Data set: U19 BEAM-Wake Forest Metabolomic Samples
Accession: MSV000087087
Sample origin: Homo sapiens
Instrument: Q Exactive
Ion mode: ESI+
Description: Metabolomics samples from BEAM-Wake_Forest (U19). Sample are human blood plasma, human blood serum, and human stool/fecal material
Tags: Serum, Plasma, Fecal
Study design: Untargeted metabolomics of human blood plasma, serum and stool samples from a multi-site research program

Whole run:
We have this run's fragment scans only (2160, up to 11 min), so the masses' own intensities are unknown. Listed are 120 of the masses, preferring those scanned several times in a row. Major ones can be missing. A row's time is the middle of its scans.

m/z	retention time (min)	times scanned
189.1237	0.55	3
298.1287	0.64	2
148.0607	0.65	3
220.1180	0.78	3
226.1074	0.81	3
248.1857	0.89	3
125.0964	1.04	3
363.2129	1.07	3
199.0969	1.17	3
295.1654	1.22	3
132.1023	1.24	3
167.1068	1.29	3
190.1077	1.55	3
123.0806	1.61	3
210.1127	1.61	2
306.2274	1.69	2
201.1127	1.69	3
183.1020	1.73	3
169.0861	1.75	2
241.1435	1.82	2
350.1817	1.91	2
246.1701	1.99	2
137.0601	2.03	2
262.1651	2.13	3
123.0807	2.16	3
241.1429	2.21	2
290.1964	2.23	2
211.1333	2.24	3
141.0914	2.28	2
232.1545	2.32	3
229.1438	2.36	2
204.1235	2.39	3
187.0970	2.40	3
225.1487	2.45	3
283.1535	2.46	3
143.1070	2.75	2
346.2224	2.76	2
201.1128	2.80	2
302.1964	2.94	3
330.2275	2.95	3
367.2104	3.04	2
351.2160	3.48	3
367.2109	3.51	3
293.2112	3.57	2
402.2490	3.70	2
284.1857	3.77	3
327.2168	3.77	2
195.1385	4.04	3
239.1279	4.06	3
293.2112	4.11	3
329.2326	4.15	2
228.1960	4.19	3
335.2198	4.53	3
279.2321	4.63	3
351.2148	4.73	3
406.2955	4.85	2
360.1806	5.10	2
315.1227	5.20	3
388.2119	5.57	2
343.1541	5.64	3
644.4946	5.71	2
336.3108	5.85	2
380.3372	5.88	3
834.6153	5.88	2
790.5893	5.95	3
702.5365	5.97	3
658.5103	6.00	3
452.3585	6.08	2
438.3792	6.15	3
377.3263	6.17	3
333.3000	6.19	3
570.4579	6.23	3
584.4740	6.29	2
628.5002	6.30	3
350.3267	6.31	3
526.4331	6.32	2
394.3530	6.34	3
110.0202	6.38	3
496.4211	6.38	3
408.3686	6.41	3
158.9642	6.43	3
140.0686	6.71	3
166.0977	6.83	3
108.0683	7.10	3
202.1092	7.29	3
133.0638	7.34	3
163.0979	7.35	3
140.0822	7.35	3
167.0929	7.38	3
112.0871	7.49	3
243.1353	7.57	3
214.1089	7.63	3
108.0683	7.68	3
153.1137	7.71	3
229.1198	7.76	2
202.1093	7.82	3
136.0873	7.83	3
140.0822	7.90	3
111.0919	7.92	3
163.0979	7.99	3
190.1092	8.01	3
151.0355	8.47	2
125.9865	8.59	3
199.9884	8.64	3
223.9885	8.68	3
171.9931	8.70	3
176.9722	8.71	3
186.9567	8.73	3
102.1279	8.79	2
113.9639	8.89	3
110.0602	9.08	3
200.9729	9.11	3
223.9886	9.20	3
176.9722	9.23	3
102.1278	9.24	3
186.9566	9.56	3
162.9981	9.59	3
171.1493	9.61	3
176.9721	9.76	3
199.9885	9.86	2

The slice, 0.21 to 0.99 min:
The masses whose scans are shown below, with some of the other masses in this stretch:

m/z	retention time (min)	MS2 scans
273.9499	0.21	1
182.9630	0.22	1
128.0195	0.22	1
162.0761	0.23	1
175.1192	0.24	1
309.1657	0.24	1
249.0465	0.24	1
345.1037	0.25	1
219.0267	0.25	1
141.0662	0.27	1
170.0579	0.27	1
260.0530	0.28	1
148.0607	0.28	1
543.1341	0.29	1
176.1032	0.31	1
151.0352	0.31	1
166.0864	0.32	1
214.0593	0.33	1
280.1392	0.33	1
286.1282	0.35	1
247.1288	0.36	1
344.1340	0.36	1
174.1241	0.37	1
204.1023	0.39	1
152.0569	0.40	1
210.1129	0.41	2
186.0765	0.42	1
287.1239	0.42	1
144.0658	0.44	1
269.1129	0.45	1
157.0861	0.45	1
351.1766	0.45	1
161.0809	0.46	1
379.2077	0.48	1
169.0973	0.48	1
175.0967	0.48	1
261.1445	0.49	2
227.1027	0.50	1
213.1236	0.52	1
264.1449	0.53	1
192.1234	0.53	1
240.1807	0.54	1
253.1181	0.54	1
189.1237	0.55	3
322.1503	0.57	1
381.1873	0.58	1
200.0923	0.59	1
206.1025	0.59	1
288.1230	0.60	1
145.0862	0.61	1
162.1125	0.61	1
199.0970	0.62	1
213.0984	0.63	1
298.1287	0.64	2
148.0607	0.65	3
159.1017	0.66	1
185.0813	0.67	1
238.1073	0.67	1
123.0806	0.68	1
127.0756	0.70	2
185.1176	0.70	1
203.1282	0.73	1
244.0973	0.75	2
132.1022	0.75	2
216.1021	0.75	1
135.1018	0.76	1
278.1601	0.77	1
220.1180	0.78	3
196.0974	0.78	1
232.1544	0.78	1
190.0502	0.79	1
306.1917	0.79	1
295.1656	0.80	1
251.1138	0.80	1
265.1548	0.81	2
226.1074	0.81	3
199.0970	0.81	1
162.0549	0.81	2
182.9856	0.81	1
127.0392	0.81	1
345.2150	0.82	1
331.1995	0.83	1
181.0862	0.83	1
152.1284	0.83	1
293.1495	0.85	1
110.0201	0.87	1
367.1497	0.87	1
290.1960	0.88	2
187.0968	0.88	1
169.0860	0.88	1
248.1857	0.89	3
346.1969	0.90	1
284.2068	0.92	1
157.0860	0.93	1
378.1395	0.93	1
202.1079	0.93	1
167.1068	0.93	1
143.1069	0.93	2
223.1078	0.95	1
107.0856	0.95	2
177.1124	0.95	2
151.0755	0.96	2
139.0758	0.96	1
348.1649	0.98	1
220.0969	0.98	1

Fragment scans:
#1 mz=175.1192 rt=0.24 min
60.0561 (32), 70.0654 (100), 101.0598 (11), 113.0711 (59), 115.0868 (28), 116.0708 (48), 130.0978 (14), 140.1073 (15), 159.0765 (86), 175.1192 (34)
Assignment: Composition C6H15N4O2+; not identified further. (p = 1.00). Class: Carboxylic acids and derivatives.
Annotated peaks:
175.1192 precursor
130.0978 C5H12N3O+ (CH3NO lost)
116.0708 C5H10NO2+ (CH5N3 lost)
115.0868 C5H11N2O+ (CH4N2O lost)
113.0711 C5H9N2O+ (CH6N2O lost)
70.0654 C4H8N+ (C2H7N3O2 lost)

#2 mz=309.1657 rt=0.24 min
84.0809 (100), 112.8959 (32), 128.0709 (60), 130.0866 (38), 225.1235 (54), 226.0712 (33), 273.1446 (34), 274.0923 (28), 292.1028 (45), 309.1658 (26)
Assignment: Likely formula C12H24N2O7 ([M+H]+, ion C12H25N2O7+). (p = 0.97). Class: Carboxylic acids and derivatives.
Annotated peaks:
309.1658 precursor
273.1446 C12H21N2O5+ (2 H2O lost)
225.1235 C11H17N2O3+
130.0866 C6H12NO2+ (C6H13NO5 lost)
128.0709 C6H10NO2+ (C6H15NO5 lost)
84.0809 C5H10N+
Structure candidates for C12H24N2O7 [M+H]+, most likely first:
fructosyl-lysine, NC(CCCCNCC(=O)C(O)C(O)C(O)CO)C(=O)O: 0.36
NC(CCCCNCC1(O)OCC(O)C(O)C1O)C(=O)O: 0.08
NCCCCC(NCC(=O)C(O)C(O)C(O)CO)C(=O)O: 0.05
e-Fructoselysine, NC(CCCCNCC1(O)OC(CO)C(O)C1O)C(=O)O: 0.05
NCCCCC(NCC1(O)OC(CO)C(O)C1O)C(=O)O: 0.04
none of these: 0.42

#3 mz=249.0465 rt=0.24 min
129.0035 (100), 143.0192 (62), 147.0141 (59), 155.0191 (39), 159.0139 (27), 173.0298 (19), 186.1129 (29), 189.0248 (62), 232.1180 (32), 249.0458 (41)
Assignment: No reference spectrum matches. No formula scored well. Neutral losses: C2H4O2 to 189.0248.

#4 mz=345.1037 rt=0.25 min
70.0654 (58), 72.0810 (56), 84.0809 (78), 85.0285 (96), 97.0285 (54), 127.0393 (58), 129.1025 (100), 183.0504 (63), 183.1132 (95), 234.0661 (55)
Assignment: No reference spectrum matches. No formula scored well. Neutral losses: C6H10O5 to 183.0504. Small ions: 129.1025 C6H13N2O+, 127.0393 C6H7O3+, 97.0285 C5H5O2+, 85.0285 C4H5O2+, 84.0809 C5H10N+, 72.0810 C4H10N+, 70.0654 C4H8N+. Commonly read as 84.0809 (lysine or pipecolate immonium), 70.0654 (proline immonium), though other structures fit.

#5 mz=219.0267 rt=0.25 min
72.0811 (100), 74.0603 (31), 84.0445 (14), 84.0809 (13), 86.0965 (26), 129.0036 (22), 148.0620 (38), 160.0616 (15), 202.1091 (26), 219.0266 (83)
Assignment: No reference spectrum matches. No formula scored well. Small ions: 84.0445 C4H6NO+, 74.0603 C3H8NO+.

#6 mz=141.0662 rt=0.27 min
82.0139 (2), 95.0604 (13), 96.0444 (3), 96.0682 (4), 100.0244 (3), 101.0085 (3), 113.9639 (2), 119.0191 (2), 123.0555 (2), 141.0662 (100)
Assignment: Tentative composition C6H9N2O2+. (p = 0.86).
Annotated peaks:
141.0662 precursor
123.0555 C6H7N2O+ (H2O lost)
96.0444 C5H6NO+ (CH3NO lost)
95.0604 C5H7N2+ (CH2O2 lost)

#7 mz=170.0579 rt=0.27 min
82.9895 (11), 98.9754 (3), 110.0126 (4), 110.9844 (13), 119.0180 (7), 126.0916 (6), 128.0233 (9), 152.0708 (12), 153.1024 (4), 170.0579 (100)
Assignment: Tentative composition C6H13KNO2+. This ion alone may not settle the call.

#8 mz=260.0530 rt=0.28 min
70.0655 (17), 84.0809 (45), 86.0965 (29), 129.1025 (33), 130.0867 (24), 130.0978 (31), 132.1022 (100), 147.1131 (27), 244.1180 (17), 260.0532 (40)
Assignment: Tentative composition C6H15NO8P+. The call may need more than this one scan. (p = 0.78).
Annotated peaks:
260.0532 precursor
130.0867 C6H12NO2+ (H3O6P lost)
86.0965 C5H12N+ (CH3O8P lost)
84.0809 C5H10N+ (CH5O8P lost)
70.0655 C4H8N+ (C2H7O8P lost)
Structure candidates for C6H14NO8P [M+H]+, most likely first:
glycero-3-phosphoserine, NC(COP(=O)(O)OCC(O)CO)C(=O)O: 0.52
NC(COP(=O)(O)OC(CO)CO)C(=O)O: 0.03
none of these: 0.45

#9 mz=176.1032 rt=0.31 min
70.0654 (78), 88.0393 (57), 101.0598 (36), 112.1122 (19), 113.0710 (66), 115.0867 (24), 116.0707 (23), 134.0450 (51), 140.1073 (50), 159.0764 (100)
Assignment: Likely Citrulline, NC(=O)NCCCC(N)C(=O)O (C6H13N3O3, [M+H]+). (p = 0.87).
Annotated peaks:
159.0764 C6H11N2O3+ (NH3 lost)
116.0707 C5H10NO2+ (CH4N2O lost)
115.0867 C5H11N2O+ (CH3NO2 lost)
113.0710 C5H9N2O+ (CH5NO2 lost)
101.0598 C5H9O2+ (CH5N3O lost)
88.0393 C3H6NO2+ (C3H8N2O lost)
70.0654 C4H8N+ (C2H6N2O3 lost)
Structure candidates for C6H13N3O3 [M+H]+, most likely first:
Citrulline, NC(=O)NCCCC(N)C(=O)O: 0.87
none of these: 0.13

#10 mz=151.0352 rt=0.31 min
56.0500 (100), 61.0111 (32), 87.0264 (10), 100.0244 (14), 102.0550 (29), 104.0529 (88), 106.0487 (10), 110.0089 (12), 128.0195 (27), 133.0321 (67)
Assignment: Probably not a sample metabolite as such: magnesium adduct ion, MgC5H7N2O2+. This scan alone may not settle the call. (p = 0.77)

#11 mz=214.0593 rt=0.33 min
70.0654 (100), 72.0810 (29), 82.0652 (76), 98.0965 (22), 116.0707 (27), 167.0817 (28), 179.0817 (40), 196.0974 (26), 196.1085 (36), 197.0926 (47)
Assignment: Comes out with scan 9, and together they fit one molecule, C6H13N3O3, as [M+H]+ there and [M+K]+ here. The ion is then C6H13KN3O3+.

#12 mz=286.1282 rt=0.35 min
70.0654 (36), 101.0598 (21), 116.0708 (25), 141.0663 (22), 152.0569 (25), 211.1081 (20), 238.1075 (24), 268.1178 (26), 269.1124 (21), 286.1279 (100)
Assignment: Likely formula C13H19NO6 ([M+H]+, ion C13H20NO6+). This scan alone may not settle the call. (p = 0.76).
Annotated peaks:
286.1279 precursor
268.1178 C13H18NO5+ (H2O lost)
238.1075 C12H16NO4+ (CH4O2 lost)
116.0708 C5H10NO2+ (C8H10O4 lost)
101.0598 C5H9O2+ (C8H11NO4 lost)
70.0654 C4H8N+
Structure candidates for C13H19NO6 [M+H]+, most likely first:
5-hydroxymethyl-2-furoylcarnitine, C[N+](C)(C)CC(CC(=O)[O-])OC(=O)c1ccc(CO)o1: 0.41
C=C(C(=C)C(=O)OC(CC(=O)[O-])C[N+](C)(C)C)C(=O)O: 0.05
none of these: 0.54

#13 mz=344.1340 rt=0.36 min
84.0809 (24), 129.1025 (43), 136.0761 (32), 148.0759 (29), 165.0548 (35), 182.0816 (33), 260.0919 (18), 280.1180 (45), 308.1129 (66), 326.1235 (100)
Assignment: Likely N-Fructosyl tyrosine, O=C(O)C(Cc1ccc(O)cc1)NCC1(O)OC(CO)C(O)C1O or a close isomer (C15H21NO8, [M+H]+). (p = 0.88).
Annotated peaks:
326.1235 C15H20NO7+ (H2O lost)
308.1129 C15H18NO6+ (2 H2O lost)
280.1180 C14H18NO5+ (CH2O2 + H2O lost)
260.0919 C14H14NO4+
182.0816 C9H12NO3+ (C6H10O5 lost)
165.0548 C9H9O3+ (C6H13NO5 lost)
148.0759 C9H10NO+ (C6H12O7 lost)
136.0761 C8H10NO+
84.0809 C5H10N+
Structure candidates for C15H21NO8 [M+H]+, most likely first:
N-Fructosyl tyrosine, O=C(O)C(Cc1ccc(O)cc1)NCC1(O)OC(CO)C(O)C1O: 0.27
N-(1-deoxy-fructopyranos-1-yl)-tyrosine betaine, O=C(O)C(Cc1ccc(O)cc1)NCC1(O)OCC(O)C(O)C1O: 0.15
O=C(O)C(Cc1ccc(O)cc1)NCC(=O)C(O)C(O)C(O)CO: 0.03
none of these: 0.55

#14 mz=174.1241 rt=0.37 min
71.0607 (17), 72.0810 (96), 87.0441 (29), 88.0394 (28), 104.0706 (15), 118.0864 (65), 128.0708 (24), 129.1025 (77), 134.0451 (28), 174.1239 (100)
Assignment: Likely formula C7H15N3O2 ([M+H]+, ion C7H16N3O2+). (p = 0.79). Class: Carboxylic acids and derivatives.
Annotated peaks:
174.1239 precursor
129.1025 C6H13N2O+ (CH3NO lost)
128.0708 C6H10NO2+ (CH6N2 lost)
118.0864 C5H12NO2+ (C2H4N2 lost)
104.0706 C4H10NO2+ (C3H6N2 lost)
88.0394 C3H6NO2+ (C4H10N2 lost)
87.0441 C4H7O2+ (C3H9N3 lost)
72.0810 C4H10N+ (C3H6N2O2 lost)
71.0607 C3H7N2+ (C4H9NO2 lost)
Structure candidates for C7H15N3O2 [M+H]+, most likely first:
CN=C(N)NC(C(=O)O)C(C)C (in silico): 0.05
CN=C(NC)NCCCC(=O)O (in silico): 0.04
NIO, CC(=N)NCCCC(N)C(=O)O: 0.04
none of these: 0.87

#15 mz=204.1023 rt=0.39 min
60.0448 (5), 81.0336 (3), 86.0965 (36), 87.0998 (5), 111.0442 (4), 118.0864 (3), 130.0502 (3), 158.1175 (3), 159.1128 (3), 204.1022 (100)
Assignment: Tentative composition C12H14NO2+.

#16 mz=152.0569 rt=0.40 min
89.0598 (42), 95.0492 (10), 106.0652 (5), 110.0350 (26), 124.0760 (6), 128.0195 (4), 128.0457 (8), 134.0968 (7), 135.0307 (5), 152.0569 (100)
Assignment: Composition C5H6N5O+; not identified further.

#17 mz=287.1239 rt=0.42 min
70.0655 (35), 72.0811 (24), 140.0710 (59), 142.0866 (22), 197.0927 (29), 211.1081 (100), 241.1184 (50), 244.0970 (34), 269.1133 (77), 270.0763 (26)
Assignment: Likely formula C12H18N2O6 ([M+H]+, ion C12H19N2O6+). (p = 0.80).
Annotated peaks:
269.1133 C12H17N2O5+ (H2O lost)
241.1184 C11H17N2O4+ (CH2O2 lost)
211.1081 C10H15N2O3+ (C2H4O3 lost)
197.0927 C9H13N2O3+ (C3H6O3 lost)
142.0866 C7H12NO2+ (C5H7NO4 lost)
140.0710 C7H10NO2+ (C5H9NO4 lost)
72.0811 C4H10N+
70.0655 C4H8N+

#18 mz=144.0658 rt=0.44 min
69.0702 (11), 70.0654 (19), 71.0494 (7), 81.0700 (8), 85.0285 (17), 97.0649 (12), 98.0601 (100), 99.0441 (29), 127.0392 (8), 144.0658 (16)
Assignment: Composition C6H10NO3+; not identified further. (p = 0.99).
Annotated peaks:
144.0658 precursor
127.0392 C6H7O3+ (NH3 lost)
99.0441 C5H7O2+ (CH3NO lost)
98.0601 C5H8NO+ (CH2O2 lost)
85.0285 C4H5O2+ (C2H5NO lost)
71.0494 C4H7O+ (C2H3NO2 lost)
70.0654 C4H8N+ (C2H2O3 lost)
69.0702 C5H9+ (CHNO3 lost)

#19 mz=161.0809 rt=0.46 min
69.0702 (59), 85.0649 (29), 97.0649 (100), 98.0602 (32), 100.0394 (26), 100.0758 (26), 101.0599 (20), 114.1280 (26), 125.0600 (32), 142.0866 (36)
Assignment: Likely formula C7H12O4 ([M+H]+, ion C7H13O4+). (p = 0.94).
Annotated peaks:
125.0600 C7H9O2+ (2 H2O lost)
101.0599 C5H9O2+ (C2H4O2 lost)
97.0649 C6H9O+ (CH2O2 + H2O lost)
85.0649 C5H9O+ (C2H4O3 lost)
69.0702 C5H9+ (C2H4O4 lost)

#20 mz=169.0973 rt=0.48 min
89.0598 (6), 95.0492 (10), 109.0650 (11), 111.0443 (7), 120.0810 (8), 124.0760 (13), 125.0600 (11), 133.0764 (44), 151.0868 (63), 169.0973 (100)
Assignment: Composition C8H13N2O2+; not identified further. (p = 1.00).
Annotated peaks:
169.0973 precursor
151.0868 C8H11N2O+ (H2O lost)
133.0764 C8H9N2+ (2 H2O lost)
125.0600 C7H9O2+ (CH4N2 lost)
124.0760 C7H10NO+ (CH3NO lost)
111.0443 C6H7O2+ (C2H6N2 lost)
109.0650 C7H9O+ (CH4N2O lost)
95.0492 C6H7O+ (C2H6N2O lost)

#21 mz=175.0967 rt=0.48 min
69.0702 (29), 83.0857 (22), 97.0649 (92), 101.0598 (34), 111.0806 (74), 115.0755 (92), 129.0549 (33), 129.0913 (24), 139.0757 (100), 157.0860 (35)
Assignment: Best formula C8H14O4 as [M+H]+; not identified further.
Annotated peaks:
157.0860 C8H13O3+ (H2O lost)
139.0757 C8H11O2+ (2 H2O lost)
129.0913 C7H13O2+ (CH2O2 lost)
129.0549 C6H9O3+ (C2H6O lost)
115.0755 C6H11O2+ (C2H4O2 lost)
111.0806 C7H11O+ (CH2O2 + H2O lost)
101.0598 C5H9O2+ (C3H6O2 lost)
97.0649 C6H9O+ (C2H6O3 lost)
83.0857 C6H11+ (C2H4O4 lost)
69.0702 C5H9+ (C3H6O4 lost)

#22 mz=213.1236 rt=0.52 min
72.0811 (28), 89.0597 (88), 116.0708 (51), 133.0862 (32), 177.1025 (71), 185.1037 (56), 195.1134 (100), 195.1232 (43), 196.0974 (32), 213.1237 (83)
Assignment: Likely formula C10H16N2O3 ([M+H]+, ion C10H17N2O3+). (p = 0.95).
Annotated peaks:
213.1237 precursor
196.0974 C10H14NO3+ (NH3 lost)
195.1134 C10H15N2O2+ (H2O lost)
177.1025 C10H13N2O+ (2 H2O lost)
133.0862 C6H13O3+ (C4H4N2 lost)
116.0708 C5H10NO2+ (C5H7NO lost)
89.0597 C4H9O2+ (C6H8N2O lost)
72.0811 C4H10N+ (C6H7NO3 lost)
Structure candidates for C10H16N2O3 [M+H]+, most likely first:
OCCc1cnc(CCO)c(CCO)n1 (in silico): 0.16
none of these: 0.84

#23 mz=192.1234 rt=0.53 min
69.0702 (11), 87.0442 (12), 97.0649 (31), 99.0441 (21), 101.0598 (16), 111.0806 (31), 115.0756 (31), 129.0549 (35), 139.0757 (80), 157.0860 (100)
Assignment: Elutes with scan 21, and the two masses fit one molecule, C8H14O4, as [M+H]+ there and [M+NH4]+ here. So this ion is probably C8H18NO4+.
Annotated peaks:
157.0860 C8H13O3+ (H2O + NH3 lost)
139.0757 C8H11O2+ (2 H2O + NH3 lost)
129.0549 C6H9O3+
115.0756 C6H11O2+ (C2H7NO2 lost)
111.0806 C7H11O+
101.0598 C5H9O2+ (C3H9NO2 lost)
99.0441 C5H7O2+
97.0649 C6H9O+
87.0442 C4H7O2+ (C4H11NO2 lost)
69.0702 C5H9+ (C3H9NO4 lost)

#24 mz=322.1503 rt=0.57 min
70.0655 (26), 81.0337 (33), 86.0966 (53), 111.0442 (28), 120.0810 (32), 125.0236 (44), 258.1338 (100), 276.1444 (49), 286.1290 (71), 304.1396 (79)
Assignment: Likely formula C13H23NO8 ([M+H]+, ion C13H24NO8+). (p = 0.96). Class: Carboxylic acids and derivatives.
Annotated peaks:
304.1396 C13H22NO7+ (H2O lost)
286.1290 C13H20NO6+ (2 H2O lost)
276.1444 C12H22NO6+ (CH2O2 lost)
258.1338 C12H20NO5+ (CH2O2 + H2O lost)
125.0236 C6H5O3+
120.0810 C8H10N+
111.0442 C6H7O2+
86.0966 C5H12N+
81.0337 C5H5O+
70.0655 C4H8N+

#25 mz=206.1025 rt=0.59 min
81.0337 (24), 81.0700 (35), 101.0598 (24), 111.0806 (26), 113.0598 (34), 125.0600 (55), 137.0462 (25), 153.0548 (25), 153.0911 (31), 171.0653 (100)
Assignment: Likely formula C8H12O5 ([M+NH4]+, ion C8H16NO5+). (p = 0.96).
Annotated peaks:
171.0653 C8H11O4+ (H2O + NH3 lost)
153.0548 C8H9O3+ (2 H2O + NH3 lost)
125.0600 C7H9O2+
113.0598 C6H9O2+ (C2H7NO3 lost)
111.0806 C7H11O+ (CH5NO4 lost)
101.0598 C5H9O2+ (C3H7NO3 lost)
81.0700 C6H9+ (C2H7NO5 lost)
81.0337 C5H5O+

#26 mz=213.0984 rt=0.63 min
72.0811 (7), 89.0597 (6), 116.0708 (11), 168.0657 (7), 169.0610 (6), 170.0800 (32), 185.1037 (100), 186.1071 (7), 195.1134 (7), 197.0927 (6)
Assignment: Likely formula C8H12N4O3 ([M+H]+, ion C8H13N4O3+). (p = 0.90).
Annotated peaks:
185.1037 C7H13N4O2+ (CO lost)
170.0800 C6H10N4O2+•
169.0610 C7H9N2O3+ (CH4N2 lost)
116.0708 C5H10NO2+ (C3H3N3O lost)
89.0597 C4H9O2+ (C4H4N4O lost)
72.0811 C4H10N+ (C4H3N3O3 lost)
Structure candidates for C8H12N4O3 [M+H]+, most likely first:
CN(C=O)c1c(N)n(C)c(=O)n(C)c1=O: 0.48
none of these: 0.52

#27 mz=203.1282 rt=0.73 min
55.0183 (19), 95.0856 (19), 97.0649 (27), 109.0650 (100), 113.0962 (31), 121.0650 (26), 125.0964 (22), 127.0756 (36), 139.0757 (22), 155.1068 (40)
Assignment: C10H19O4+ fits the precursor's mass; [M+H]+ of C10H18O4. Structure not assigned.
Annotated peaks:
155.1068 C9H15O2+ (CH4O2 lost)
139.0757 C8H11O2+
127.0756 C7H11O2+ (C3H8O2 lost)
125.0964 C8H13O+ (C2H6O3 lost)
121.0650 C8H9O+
113.0962 C7H13O+ (C3H6O3 lost)
109.0650 C7H9O+
97.0649 C6H9O+ (C4H10O3 lost)
95.0856 C7H11+ (C3H8O4 lost)
55.0183 C3H3O+ (C7H16O3 lost)

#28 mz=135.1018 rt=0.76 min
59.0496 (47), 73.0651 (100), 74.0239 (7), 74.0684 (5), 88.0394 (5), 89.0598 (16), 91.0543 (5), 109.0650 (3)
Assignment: Tentatively 2-(2-Ethoxyethoxy)ethanol, CCOCCOCCO or a related isomer (C6H14O3, [M+H]+). (p = 0.52). Class: Organooxygen compounds.
Annotated peaks:
89.0598 C4H9O2+ (C2H6O lost)
73.0651 C4H9O+ (C2H6O2 lost)
59.0496 C3H7O+ (C3H8O2 lost)
Structure candidates for C6H14O3 [M+H]+, most likely first:
2-(2-Ethoxyethoxy)ethanol, CCOCCOCCO: 0.46
none of these: 0.54

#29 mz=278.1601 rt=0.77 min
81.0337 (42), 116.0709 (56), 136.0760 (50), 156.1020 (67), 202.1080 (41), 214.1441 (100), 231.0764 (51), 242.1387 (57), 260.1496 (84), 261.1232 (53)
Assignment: Likely formula C12H23NO6 ([M+H]+, ion C12H24NO6+). (p = 0.92).
Annotated peaks:
260.1496 C12H22NO5+ (H2O lost)
242.1387 C12H20NO4+ (2 H2O lost)
214.1441 C11H20NO3+ (CH2O2 + H2O lost)
202.1080 C9H16NO4+ (C3H8O2 lost)
156.1020 C8H14NO2+ (C4H10O4 lost)
136.0760 C8H10NO+
116.0709 C5H10NO2+ (C7H14O4 lost)
81.0337 C5H5O+

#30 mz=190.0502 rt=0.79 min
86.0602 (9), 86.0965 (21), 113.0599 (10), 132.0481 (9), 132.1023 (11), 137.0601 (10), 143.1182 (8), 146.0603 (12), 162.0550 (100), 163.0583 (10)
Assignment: Likely formula C10H7NO3 ([M+H]+, ion C10H8NO3+). (p = 0.90).
Annotated peaks:
162.0550 C9H8NO2+ (CO lost)
146.0603 C9H8NO+ (CO2 lost)

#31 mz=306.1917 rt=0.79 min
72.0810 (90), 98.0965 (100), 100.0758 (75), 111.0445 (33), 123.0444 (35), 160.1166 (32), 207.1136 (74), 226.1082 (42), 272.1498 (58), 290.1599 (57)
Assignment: Tentative composition C14H28NO6+. (p = 0.68).
Annotated peaks:
290.1599 C13H24NO6+ (CH4 lost)
272.1498 C13H22NO5+
226.1082 C11H16NO4+
123.0444 C7H7O2+
111.0445 C6H7O2+
100.0758 C5H10NO+
98.0965 C6H12N+
72.0810 C4H10N+
Structure candidates for C14H27NO6 [M+H]+, most likely first:
amiprilose, CN(C)CCCOC1C(C(O)CO)OC2OC(C)(C)OC21: 0.11
none of these: 0.89

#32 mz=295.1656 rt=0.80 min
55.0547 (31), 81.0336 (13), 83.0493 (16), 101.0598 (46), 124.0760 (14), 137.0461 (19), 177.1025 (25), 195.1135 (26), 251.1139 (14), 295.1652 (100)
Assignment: Tentative composition C15H23N2O4+. (p = 0.81).
Annotated peaks:
295.1652 precursor
195.1135 C10H15N2O2+ (C5H8O2 lost)
177.1025 C10H13N2O+ (C5H10O3 lost)
124.0760 C7H10NO+ (C8H13NO3 lost)
101.0598 C5H9O2+ (C10H14N2O2 lost)
83.0493 C5H7O+
81.0336 C5H5O+
55.0547 C4H7+

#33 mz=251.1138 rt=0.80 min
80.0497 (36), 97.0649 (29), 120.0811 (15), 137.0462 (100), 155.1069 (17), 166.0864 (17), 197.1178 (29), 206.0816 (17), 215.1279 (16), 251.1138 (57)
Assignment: Composition C11H15N4O3+; not identified further. (p = 0.95).
Annotated peaks:
251.1138 precursor
166.0864 C9H12NO2+ (C2H3N3O lost)
155.1069 C9H15O2+ (C2N4O lost)
137.0462 C5H5N4O+ (C6H10O2 lost)
120.0811 C8H10N+ (C3H5N3O3 lost)
97.0649 C6H9O+ (C5H6N4O2 lost)
80.0497 C5H6N+ (C6H9N3O3 lost)

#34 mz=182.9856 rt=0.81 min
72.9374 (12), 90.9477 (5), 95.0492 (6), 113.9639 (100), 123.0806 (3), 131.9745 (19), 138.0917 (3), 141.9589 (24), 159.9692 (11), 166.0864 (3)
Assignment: Reads as inorganic or metal-containing ion. (p = 0.80)

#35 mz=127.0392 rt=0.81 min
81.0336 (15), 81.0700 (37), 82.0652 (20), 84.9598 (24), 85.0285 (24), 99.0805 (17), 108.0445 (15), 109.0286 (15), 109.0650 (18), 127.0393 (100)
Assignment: Tentative composition C6H7O3+. This scan alone may not settle the call.

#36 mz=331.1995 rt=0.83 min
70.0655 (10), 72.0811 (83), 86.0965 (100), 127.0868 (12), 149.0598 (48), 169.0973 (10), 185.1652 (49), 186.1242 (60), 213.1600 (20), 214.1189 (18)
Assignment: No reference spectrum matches. No formula scored well. Small ions: 169.0973 C8H13N2O2+, 127.0868 C6H11N2O+, 86.0965 C5H12N+, 72.0811 C4H10N+, 70.0655 C4H8N+. Commonly read as 86.0965 (leucine or isoleucine immonium), though other structures fit.

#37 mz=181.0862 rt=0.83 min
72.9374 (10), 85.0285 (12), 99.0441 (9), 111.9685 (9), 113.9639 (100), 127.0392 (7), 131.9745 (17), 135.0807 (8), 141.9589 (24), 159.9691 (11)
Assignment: Tentative composition C10H13O3+. Some main peaks are unassigned, so the spectrum may be mixed.

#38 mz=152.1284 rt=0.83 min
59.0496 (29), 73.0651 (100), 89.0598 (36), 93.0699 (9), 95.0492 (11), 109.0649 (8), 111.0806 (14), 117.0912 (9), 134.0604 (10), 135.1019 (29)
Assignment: Comes out with scan 28, and together they fit one molecule, C6H14O3, as [M+H]+ there and [M+NH4]+ here. Tentatively 2-(2-Ethoxyethoxy)ethanol, CCOCCOCCO (C6H14O3, [M+NH4]+). (p = 0.69).
Annotated peaks:
135.1019 C6H15O3+ (NH3 lost)
117.0912 C6H13O2+ (H2O + NH3 lost)
89.0598 C4H9O2+
73.0651 C4H9O+
59.0496 C3H7O+
Structure candidates for C6H14O3 [M+NH4]+, most likely first:
2-(2-Ethoxyethoxy)ethanol, CCOCCOCCO: 0.69
none of these: 0.31

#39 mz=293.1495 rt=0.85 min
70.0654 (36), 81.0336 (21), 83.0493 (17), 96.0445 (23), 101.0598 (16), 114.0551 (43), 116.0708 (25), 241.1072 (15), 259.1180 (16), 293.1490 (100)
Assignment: Tentative composition C15H21N2O4+. (p = 0.63).
Annotated peaks:
293.1490 precursor
116.0708 C5H10NO2+ (C10H11NO2 lost)
114.0551 C5H8NO2+ (C10H13NO2 lost)
101.0598 C5H9O2+ (C10H12N2O2 lost)
96.0445 C5H6NO+ (C10H15NO3 lost)
83.0493 C5H7O+
81.0336 C5H5O+
70.0654 C4H8N+

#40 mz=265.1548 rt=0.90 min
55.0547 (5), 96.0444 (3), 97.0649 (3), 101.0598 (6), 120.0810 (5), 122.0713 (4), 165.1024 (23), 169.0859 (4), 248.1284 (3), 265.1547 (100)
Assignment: Tentative composition C14H21N2O3+. (p = 0.83).
Annotated peaks:
265.1547 precursor
248.1284 C14H18NO3+ (NH3 lost)
169.0859 C9H13O3+ (C5H8N2 lost)
165.1024 C9H13N2O+ (C5H8O2 lost)
120.0810 C8H10N+ (C6H11NO3 lost)
101.0598 C5H9O2+ (C9H12N2O lost)
97.0649 C6H9O+ (C8H12N2O2 lost)
96.0444 C5H6NO+ (C9H15NO2 lost)
55.0547 C4H7+

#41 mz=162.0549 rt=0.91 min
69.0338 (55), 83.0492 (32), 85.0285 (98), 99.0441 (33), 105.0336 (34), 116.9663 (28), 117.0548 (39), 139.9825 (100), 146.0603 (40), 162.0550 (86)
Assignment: Tentative composition C9H8NO2+.

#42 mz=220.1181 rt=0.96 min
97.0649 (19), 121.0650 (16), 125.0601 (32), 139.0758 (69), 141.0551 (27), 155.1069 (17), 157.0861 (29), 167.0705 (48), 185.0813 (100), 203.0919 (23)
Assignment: Composition C9H18NO5+; not identified further. (p = 1.00).
Annotated peaks:
203.0919 C9H15O5+ (NH3 lost)
185.0813 C9H13O4+ (H2O + NH3 lost)
167.0705 C9H11O3+ (2 H2O + NH3 lost)
157.0861 C8H13O3+ (CH5NO2 lost)
141.0551 C7H9O3+
139.0758 C8H11O2+
125.0601 C7H9O2+
121.0650 C8H9O+
97.0649 C6H9O+ (C3H9NO4 lost)

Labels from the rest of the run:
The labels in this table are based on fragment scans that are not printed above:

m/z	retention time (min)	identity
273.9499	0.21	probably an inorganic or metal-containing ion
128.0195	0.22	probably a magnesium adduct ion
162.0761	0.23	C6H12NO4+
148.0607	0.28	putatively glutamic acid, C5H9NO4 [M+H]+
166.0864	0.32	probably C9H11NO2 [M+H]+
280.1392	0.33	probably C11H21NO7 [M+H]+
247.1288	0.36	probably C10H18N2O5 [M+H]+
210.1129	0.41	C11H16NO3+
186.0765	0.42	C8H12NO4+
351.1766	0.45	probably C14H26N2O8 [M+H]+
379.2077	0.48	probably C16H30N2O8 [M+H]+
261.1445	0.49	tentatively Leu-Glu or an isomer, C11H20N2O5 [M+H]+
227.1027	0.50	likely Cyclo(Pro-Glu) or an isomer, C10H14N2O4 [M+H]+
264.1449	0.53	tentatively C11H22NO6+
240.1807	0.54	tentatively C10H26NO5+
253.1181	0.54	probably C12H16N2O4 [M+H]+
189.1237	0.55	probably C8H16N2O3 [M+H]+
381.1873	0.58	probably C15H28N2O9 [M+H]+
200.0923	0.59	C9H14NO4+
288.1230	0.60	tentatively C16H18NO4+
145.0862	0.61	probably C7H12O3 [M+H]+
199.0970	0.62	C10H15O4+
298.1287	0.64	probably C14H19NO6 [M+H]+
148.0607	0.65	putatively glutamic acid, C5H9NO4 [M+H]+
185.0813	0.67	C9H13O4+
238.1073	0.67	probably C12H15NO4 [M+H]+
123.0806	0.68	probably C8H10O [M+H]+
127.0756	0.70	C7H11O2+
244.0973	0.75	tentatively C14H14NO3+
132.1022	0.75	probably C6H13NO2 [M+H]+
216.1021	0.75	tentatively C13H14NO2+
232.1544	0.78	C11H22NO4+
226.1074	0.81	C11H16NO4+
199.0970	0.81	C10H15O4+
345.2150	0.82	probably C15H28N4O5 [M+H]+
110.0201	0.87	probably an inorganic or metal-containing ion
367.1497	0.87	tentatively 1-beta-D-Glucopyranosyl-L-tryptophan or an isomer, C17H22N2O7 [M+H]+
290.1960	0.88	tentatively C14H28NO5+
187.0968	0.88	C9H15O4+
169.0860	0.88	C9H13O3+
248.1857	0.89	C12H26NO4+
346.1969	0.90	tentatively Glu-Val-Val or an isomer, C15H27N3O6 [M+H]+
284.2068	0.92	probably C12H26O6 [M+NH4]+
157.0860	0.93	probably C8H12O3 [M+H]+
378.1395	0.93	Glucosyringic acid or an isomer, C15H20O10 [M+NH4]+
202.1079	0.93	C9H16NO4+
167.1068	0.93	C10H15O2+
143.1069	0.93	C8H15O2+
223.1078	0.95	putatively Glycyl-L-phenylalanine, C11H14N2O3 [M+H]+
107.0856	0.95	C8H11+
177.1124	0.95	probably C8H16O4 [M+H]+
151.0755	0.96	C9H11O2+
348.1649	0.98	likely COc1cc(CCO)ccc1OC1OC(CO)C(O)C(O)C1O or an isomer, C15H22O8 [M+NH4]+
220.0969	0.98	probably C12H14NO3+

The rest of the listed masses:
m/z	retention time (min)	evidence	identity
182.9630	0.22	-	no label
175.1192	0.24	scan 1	C6H15N4O2+
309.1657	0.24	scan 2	probably C12H24N2O7 [M+H]+
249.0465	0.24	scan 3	no label
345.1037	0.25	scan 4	no label
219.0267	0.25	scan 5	no label
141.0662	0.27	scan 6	tentatively C6H9N2O2+
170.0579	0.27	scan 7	tentatively C6H13KNO2+
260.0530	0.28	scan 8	tentatively C6H15NO8P+
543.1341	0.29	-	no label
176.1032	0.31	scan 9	likely Citrulline, C6H13N3O3 [M+H]+
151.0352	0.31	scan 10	probably a magnesium adduct ion
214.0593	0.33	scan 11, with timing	probably [M+K]+ of the molecule that gives 176.1032 (likely Citrulline)
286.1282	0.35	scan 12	probably C13H19NO6 [M+H]+
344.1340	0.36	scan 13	likely N-Fructosyl tyrosine or an isomer, C15H21NO8 [M+H]+
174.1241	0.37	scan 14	probably C7H15N3O2 [M+H]+
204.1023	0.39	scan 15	tentatively C12H14NO2+
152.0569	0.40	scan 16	probably C5H6N5O+
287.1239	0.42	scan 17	probably C12H18N2O6 [M+H]+
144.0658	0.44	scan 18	C6H10NO3+
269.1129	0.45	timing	probably [M+H-H2O]+ of the molecule that gives 287.1239 (C12H18N2O6)
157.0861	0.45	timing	probably [M+H-H2O]+ of the molecule that gives 175.0967 (C8H14O4)
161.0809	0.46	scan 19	probably C7H12O4 [M+H]+
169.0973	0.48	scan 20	C8H13N2O2+
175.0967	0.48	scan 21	probably C8H14O4 [M+H]+
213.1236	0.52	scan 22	probably C10H16N2O3 [M+H]+
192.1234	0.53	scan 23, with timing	probably [M+NH4]+ of the molecule that gives 175.0967 (C8H14O4)
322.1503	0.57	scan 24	probably C13H23NO8 [M+H]+
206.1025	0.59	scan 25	probably C8H12O5 [M+NH4]+
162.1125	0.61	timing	probably [M+NH4]+ of the molecule that gives 145.0862 (C7H12O3)
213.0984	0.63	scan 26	probably C8H12N4O3 [M+H]+
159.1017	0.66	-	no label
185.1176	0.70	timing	probably [M+H-H2O]+ of the molecule that gives 203.1282 (C10H18O4)
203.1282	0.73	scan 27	probably C10H18O4 [M+H]+
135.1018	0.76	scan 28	tentatively 2-(2-Ethoxyethoxy)ethanol or an isomer, C6H14O3 [M+H]+, usually a lab contaminant
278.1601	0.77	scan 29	probably C12H23NO6 [M+H]+
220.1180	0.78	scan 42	C9H18NO5+
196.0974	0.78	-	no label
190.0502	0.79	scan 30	probably C10H7NO3 [M+H]+
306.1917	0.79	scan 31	tentatively C14H28NO6+
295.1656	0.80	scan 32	tentatively C15H23N2O4+
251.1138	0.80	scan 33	C11H15N4O3+
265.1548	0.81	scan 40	tentatively C14H21N2O3+
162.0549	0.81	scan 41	tentatively C9H8NO2+
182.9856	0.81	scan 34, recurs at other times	probably an inorganic or metal-containing ion (perhaps background, or a peak's tail)
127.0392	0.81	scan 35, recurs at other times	tentatively C6H7O3+ (perhaps background, or a peak's tail)
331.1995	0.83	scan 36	no label
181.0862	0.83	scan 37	tentatively C10H13O3+ (the spectrum may be mixed)
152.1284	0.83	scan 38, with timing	probably [M+NH4]+ of the molecule that gives 135.1018 (tentatively 2-(2-Ethoxyethoxy)ethanol or an isomer), usually a lab contaminant
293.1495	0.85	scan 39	tentatively C15H21N2O4+
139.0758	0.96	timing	probably [M+H-H2O]+ of the molecule that gives 157.0860 (C8H12O3)

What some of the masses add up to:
- At 0.31 min, 2 masses probably come from one molecule, likely Citrulline (C6H13N3O3): 176.1032 [M+H]+ and 214.0593 [M+K]+.
- At 0.42 min, 2 masses probably come from one molecule, C12H18N2O6: 287.1239 [M+H]+ and 269.1129 [M+H-H2O]+.
- At 0.48 min, 3 masses probably come from one molecule, C8H14O4: 175.0967 [M+H]+, 192.1234 [M+NH4]+ and 157.0861 [M+H-H2O]+.
- At 0.61 min, 2 masses probably come from one molecule, C7H12O3: 145.0862 [M+H]+ and 162.1125 [M+NH4]+.
- At 0.73 min, 2 masses probably come from one molecule, C10H18O4: 203.1282 [M+H]+ and 185.1176 [M+H-H2O]+.
- At 0.76 min, 2 masses probably come from one molecule, tentatively 2-(2-Ethoxyethoxy)ethanol or an isomer (C6H14O3), usually a lab contaminant: 135.1018 [M+H]+ and 152.1284 [M+NH4]+.
- At 0.93 min, 2 masses probably come from one molecule, C8H12O3: 157.0860 [M+H]+ and 139.0758 [M+H-H2O]+.